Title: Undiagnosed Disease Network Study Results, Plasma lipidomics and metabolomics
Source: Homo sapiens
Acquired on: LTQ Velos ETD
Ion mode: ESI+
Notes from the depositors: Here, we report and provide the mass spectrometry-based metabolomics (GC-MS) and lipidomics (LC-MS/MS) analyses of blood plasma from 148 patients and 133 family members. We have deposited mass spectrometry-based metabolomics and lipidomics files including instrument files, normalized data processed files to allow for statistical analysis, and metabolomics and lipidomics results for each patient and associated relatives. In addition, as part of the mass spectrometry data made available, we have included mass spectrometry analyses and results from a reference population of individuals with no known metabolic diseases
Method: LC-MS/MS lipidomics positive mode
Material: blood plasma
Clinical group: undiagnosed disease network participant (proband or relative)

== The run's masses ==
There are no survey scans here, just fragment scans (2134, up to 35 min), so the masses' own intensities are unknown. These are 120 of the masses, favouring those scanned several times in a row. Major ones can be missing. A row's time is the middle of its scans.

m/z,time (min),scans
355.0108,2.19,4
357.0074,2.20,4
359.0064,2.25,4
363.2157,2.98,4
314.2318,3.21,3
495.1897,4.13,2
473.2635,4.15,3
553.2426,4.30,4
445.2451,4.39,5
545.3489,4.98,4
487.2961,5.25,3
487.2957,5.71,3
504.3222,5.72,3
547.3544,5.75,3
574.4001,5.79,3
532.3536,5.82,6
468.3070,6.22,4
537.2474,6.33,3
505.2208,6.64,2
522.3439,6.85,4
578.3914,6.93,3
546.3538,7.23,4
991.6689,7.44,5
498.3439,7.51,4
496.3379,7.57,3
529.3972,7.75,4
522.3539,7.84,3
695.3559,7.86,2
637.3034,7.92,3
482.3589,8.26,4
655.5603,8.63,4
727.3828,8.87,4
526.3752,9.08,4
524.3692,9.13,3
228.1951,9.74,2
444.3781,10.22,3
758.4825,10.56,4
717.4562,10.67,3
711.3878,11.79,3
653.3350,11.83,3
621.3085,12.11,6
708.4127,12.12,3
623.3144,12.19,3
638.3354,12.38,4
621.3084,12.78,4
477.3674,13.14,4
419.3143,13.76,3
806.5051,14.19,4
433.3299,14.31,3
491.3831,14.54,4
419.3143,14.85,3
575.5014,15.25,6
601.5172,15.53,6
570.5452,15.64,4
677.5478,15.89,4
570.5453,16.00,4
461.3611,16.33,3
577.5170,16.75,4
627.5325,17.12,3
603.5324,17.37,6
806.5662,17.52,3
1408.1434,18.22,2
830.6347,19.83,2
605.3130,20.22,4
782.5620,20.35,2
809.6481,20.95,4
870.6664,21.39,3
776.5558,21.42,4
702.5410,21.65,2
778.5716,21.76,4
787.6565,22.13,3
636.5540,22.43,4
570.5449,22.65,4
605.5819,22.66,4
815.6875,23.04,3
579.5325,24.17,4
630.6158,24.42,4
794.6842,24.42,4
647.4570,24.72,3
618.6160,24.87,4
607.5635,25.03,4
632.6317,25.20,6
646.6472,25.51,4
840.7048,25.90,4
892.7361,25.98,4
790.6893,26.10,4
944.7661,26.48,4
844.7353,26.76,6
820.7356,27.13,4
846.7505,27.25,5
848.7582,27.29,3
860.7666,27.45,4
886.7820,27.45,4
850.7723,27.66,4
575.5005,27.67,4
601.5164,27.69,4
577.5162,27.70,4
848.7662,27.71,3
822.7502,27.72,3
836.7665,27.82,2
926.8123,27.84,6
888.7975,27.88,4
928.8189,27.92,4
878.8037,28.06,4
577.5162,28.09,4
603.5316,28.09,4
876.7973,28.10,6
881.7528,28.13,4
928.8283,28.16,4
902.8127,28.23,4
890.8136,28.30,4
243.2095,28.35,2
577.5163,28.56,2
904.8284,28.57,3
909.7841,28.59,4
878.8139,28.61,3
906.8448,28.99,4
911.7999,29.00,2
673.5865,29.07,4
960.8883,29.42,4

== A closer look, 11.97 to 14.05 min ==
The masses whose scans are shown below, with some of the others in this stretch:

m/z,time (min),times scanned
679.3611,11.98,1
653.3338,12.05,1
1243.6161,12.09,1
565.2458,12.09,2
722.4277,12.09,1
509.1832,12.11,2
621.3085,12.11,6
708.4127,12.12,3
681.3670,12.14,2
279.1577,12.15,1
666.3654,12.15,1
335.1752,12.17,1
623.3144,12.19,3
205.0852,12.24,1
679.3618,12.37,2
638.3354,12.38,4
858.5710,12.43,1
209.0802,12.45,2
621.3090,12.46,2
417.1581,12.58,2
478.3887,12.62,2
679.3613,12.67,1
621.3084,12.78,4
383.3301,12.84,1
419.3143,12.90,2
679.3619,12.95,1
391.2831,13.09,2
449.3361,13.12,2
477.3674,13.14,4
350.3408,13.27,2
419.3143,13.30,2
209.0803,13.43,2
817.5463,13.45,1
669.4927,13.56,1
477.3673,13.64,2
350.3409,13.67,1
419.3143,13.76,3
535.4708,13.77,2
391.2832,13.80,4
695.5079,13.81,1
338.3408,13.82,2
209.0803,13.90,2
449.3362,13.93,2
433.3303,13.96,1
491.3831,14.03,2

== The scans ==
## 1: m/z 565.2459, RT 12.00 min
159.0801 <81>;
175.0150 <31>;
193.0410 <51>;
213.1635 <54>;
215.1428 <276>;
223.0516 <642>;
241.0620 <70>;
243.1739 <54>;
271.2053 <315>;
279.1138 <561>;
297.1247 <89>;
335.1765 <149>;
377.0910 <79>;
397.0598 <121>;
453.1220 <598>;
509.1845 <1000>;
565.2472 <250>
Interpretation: Tentative composition C29H43O7P2+. Estimated probability 0.58.
Peak assignments: 159.0801 = C11H11O+; 213.1635 = C16H21+; 215.1428 = C15H19O+; 223.0516 = C11H12O3P+; 241.0620 = C11H14O4P+; 243.1739 = C17H23O+; 271.2053 = C19H27O+; 279.1138 = C15H20O3P+; 297.1247 = C15H22O4P+; 335.1765 = C19H28O3P+; 377.0910 = C15H23O7P2+; 397.0598 = C17H19O7P2+; 453.1220 = C21H27O7P2+; 509.1845 = C25H35O7P2+ loss of C4H8; 565.2472 = C29H43O7P2+ (precursor)

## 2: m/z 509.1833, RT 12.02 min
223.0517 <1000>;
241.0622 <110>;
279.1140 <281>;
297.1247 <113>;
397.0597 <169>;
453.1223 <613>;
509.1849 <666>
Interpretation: Reads as metal adduct ion. Estimated probability 0.66.

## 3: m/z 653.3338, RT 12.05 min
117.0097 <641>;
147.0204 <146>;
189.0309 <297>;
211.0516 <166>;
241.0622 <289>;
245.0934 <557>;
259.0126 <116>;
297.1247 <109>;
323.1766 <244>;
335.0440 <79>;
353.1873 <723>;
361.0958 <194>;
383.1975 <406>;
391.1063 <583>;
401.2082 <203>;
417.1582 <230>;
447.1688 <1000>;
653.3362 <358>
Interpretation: Tentative composition C34H55O8P2+. Estimated probability 0.57.
Peak assignments: 147.0204 = C5H8O3P+; 189.0309 = C7H10O4P+; 211.0516 = C10H12O3P+; 241.0622 = C11H14O4P+; 245.0934 = C11H18O4P+; 259.0126 = C6H13O7P2+; 297.1247 = C15H22O4P+; 323.1766 = C18H28O3P+; 335.0440 = C12H17O7P2+; 353.1873 = C19H30O4P+; 361.0958 = C15H23O6P2+; 383.1975 = C20H32O5P+; 391.1063 = C16H25O7P2+; 417.1582 = C19H31O6P2+; 447.1688 = C20H33O7P2+; 653.3362 = C34H55O8P2+ (precursor)

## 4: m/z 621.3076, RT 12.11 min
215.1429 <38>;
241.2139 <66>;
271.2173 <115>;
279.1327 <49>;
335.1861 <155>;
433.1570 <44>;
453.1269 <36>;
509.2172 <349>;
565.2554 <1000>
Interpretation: Ion formula C33H51O7P2+; adduct and structure open. This scan alone may not settle the call. Much of the strong signal is not assigned to this ion.

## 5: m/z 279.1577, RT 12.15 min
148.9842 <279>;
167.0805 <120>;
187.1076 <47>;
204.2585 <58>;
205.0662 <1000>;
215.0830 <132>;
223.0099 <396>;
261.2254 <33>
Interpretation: Ion formula C16H23O4+; adduct and structure open. This scan alone may not settle the call. Much of the strong signal is not assigned to this ion.

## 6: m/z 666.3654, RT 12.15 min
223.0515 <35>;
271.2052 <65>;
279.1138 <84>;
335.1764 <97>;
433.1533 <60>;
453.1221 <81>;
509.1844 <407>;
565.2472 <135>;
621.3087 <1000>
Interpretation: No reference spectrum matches. Formula candidates: C35H58NO7P2+ 0.51. Top candidate: [M+H]+ of C35H57NO7P2. Under C35H58NO7P2+: assigned ions: 621.3087 C33H51O7P2+, 565.2472 C29H43O7P2+, 509.1844 C25H35O7P2+, 453.1221 C21H27O7P2+, 433.1533 C19H31O7P2+, 335.1764 C19H28O3P+, 279.1138 C15H20O3P+, 271.2052 C19H27O+. Losses from the precursor: C2H7N to 621.3087.

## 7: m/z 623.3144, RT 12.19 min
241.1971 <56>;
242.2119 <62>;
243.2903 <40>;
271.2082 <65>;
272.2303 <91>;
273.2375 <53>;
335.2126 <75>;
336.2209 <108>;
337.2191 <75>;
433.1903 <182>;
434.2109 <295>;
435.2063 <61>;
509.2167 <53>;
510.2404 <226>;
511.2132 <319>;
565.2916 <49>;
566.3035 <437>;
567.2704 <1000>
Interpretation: Tentative composition C33H51O7P2+. The selected precursor is its M+2 isotope peak.

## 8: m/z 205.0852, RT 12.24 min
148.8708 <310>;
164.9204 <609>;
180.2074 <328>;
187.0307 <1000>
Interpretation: Tentative composition C12H13O3+.

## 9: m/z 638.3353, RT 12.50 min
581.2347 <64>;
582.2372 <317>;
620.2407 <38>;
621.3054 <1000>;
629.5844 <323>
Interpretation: Tentative composition C33H54NO7P2+. Another ion of the same compound would help confirm this.

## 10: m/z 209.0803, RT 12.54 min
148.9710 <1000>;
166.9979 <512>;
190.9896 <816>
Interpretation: Tentative composition C11H13O4+. This scan alone may not settle the call. Much of the strong signal is not assigned to this ion.

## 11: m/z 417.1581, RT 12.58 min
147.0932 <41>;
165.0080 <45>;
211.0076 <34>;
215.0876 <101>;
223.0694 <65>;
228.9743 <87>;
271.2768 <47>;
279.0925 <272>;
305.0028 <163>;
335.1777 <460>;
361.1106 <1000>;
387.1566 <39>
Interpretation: Tentative composition C19H31O6P2+. This scan alone may not settle the call.

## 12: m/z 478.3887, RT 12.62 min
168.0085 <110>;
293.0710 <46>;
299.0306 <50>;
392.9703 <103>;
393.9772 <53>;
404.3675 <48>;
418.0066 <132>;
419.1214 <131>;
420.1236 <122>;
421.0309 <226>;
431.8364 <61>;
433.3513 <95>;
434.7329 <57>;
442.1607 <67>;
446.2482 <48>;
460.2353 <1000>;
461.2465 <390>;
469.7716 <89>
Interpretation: Tentative composition C29H52NO4+. This scan alone may not settle the call. Much of the strong signal is not assigned to this ion.

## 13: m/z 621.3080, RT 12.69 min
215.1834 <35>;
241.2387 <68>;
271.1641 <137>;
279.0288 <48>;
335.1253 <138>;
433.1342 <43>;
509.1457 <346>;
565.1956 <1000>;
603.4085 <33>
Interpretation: Ion formula C33H51O7P2+; adduct and structure open. This scan alone may not settle the call. Much of the strong signal is not assigned to this ion.

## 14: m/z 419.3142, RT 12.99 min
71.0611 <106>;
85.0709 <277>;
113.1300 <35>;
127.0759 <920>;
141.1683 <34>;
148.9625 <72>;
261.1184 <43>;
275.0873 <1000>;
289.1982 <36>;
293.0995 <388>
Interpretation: Tentative composition C26H43O4+. This scan alone may not settle the call. Much of the strong signal is not assigned to this ion.

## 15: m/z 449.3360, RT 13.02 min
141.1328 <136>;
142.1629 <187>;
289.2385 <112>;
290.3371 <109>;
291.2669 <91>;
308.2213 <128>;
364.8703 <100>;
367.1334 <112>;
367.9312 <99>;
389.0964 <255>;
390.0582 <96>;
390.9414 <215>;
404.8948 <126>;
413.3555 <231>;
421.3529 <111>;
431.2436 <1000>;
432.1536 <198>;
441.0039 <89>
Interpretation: Tentative composition C26H45N2O4+. This scan alone may not settle the call. Much of the strong signal is not assigned to this ion.

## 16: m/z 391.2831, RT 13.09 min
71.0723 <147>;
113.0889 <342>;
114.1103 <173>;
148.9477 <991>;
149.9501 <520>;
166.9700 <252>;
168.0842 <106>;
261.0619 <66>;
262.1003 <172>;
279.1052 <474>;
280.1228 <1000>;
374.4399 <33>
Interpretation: Tentative composition C24H39O4+. This scan alone may not settle the call. Much of the strong signal is not assigned to this ion.

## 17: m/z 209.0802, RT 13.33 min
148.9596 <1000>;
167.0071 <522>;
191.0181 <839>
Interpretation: Tentative composition C11H13O4+. This scan alone may not settle the call. Much of the strong signal is not assigned to this ion.

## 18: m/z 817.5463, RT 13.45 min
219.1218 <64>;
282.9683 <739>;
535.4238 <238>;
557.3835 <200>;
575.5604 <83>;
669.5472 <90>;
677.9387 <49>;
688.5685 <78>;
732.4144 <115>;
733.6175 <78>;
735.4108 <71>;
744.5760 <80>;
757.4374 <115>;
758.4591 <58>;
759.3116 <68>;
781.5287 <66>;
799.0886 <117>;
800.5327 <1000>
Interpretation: Tentative composition C48H73N4O7+. Another ion of the same compound would help confirm this. Much of the strong signal is not assigned to this ion.

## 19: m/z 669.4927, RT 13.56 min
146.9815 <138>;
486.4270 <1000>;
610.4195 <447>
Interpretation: A weak lead: SM 30:1;O2, C35H71N2O6P, [M+Na]+. Estimated probability 0.54.
Peak assignments: 146.9815 = C2H5NaO4P+; 486.4270 = C30H57NNaO2+; 610.4195 = C32H62NNaO6P+ loss of C3H9N

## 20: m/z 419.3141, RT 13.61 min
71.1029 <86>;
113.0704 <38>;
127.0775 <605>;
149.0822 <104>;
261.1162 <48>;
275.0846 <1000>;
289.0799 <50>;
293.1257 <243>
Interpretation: Tentative composition C26H43O4+. This scan alone may not settle the call. Much of the strong signal is not assigned to this ion.

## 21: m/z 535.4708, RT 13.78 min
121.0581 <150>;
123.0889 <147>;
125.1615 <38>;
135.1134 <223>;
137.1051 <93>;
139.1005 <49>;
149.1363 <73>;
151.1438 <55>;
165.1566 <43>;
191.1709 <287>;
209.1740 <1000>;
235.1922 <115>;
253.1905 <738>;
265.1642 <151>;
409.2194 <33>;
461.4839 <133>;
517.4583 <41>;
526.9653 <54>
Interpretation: Tentative composition C34H63O4+. This scan alone may not settle the call.

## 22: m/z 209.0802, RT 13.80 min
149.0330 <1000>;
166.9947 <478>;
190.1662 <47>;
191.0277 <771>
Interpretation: Ion formula C11H13O4+; adduct and structure open. This scan alone may not settle the call. Much of the strong signal is not assigned to this ion.

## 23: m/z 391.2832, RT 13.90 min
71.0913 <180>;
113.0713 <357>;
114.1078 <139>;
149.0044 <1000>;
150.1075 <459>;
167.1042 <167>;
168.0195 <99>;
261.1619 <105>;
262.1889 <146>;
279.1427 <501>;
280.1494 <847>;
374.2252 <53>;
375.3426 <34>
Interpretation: Tentative composition C24H39O4+. This scan alone may not settle the call. Much of the strong signal is not assigned to this ion.

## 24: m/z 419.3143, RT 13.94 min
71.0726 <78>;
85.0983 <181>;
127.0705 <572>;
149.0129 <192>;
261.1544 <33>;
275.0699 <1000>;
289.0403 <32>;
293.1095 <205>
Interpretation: Ion formula C26H43O4+; adduct and structure open. This scan alone may not settle the call. Much of the strong signal is not assigned to this ion.

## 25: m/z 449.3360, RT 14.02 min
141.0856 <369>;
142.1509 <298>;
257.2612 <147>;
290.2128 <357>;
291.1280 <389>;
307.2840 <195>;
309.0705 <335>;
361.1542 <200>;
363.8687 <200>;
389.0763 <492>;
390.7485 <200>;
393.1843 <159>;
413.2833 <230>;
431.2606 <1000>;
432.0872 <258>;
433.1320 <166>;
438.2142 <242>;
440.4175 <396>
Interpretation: Tentative composition C26H45N2O4+. This scan alone may not settle the call. Much of the strong signal is not assigned to this ion.

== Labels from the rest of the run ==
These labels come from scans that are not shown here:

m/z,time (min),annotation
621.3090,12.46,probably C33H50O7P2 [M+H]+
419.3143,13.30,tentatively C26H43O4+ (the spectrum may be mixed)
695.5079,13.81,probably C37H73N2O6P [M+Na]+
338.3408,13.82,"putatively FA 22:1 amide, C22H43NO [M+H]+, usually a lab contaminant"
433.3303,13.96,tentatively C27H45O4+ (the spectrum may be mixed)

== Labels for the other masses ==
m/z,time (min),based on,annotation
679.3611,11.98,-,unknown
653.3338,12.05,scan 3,tentatively C34H55O8P2+
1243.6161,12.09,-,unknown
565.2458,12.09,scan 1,tentatively C29H43O7P2+
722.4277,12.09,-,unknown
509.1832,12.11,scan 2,probably a metal adduct ion
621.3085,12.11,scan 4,probably C33H51O7P2+ (the spectrum may be mixed)
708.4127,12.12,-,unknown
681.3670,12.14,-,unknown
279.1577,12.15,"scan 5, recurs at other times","probably C16H23O4+ (the spectrum may be mixed) (perhaps background, or a peak's tail)"
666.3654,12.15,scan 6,unknown
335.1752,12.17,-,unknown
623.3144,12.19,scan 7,perhaps an isotope peak of C33H51O7P2+
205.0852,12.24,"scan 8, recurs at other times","tentatively C12H13O3+ (perhaps background, or a peak's tail)"
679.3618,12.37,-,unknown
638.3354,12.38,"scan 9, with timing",probably [M+NH4]+ of the molecule that gives 621.3090 (C33H50O7P2)
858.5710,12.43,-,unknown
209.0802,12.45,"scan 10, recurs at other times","tentatively C11H13O4+ (the spectrum may be mixed) (perhaps background, or a peak's tail)"
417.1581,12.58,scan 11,tentatively C19H31O6P2+
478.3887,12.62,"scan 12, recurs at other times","tentatively C29H52NO4+ (the spectrum may be mixed) (perhaps background, or a peak's tail)"
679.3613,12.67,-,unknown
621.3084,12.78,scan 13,probably C33H51O7P2+ (the spectrum may be mixed)
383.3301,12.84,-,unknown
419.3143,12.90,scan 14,tentatively C26H43O4+ (the spectrum may be mixed)
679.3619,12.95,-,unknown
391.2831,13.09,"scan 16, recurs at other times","tentatively C24H39O4+ (the spectrum may be mixed) (perhaps background, or a peak's tail)"
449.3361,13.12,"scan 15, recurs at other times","tentatively C26H45N2O4+ (the spectrum may be mixed) (perhaps background, or a peak's tail)"
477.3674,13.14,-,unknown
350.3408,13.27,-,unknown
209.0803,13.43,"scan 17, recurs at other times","tentatively C11H13O4+ (the spectrum may be mixed) (perhaps background, or a peak's tail)"
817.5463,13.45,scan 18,tentatively C48H73N4O7+ (the spectrum may be mixed)
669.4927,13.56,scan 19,"tentatively SM 30:1;O2, C35H71N2O6P [M+Na]+"
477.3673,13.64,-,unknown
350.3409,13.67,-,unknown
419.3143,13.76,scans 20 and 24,tentatively C26H43O4+ (the spectrum may be mixed)
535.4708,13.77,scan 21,tentatively C34H63O4+
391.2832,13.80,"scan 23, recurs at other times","tentatively C24H39O4+ (the spectrum may be mixed) (perhaps background, or a peak's tail)"
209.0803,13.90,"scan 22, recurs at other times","probably C11H13O4+ (the spectrum may be mixed) (perhaps background, or a peak's tail)"
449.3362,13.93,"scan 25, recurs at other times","tentatively C26H45N2O4+ (the spectrum may be mixed) (perhaps background, or a peak's tail)"
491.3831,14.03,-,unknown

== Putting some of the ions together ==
- At 12.46 min, 2 masses probably come from one molecule, C33H50O7P2: 621.3090 [M+H]+ and 638.3354 [M+NH4]+.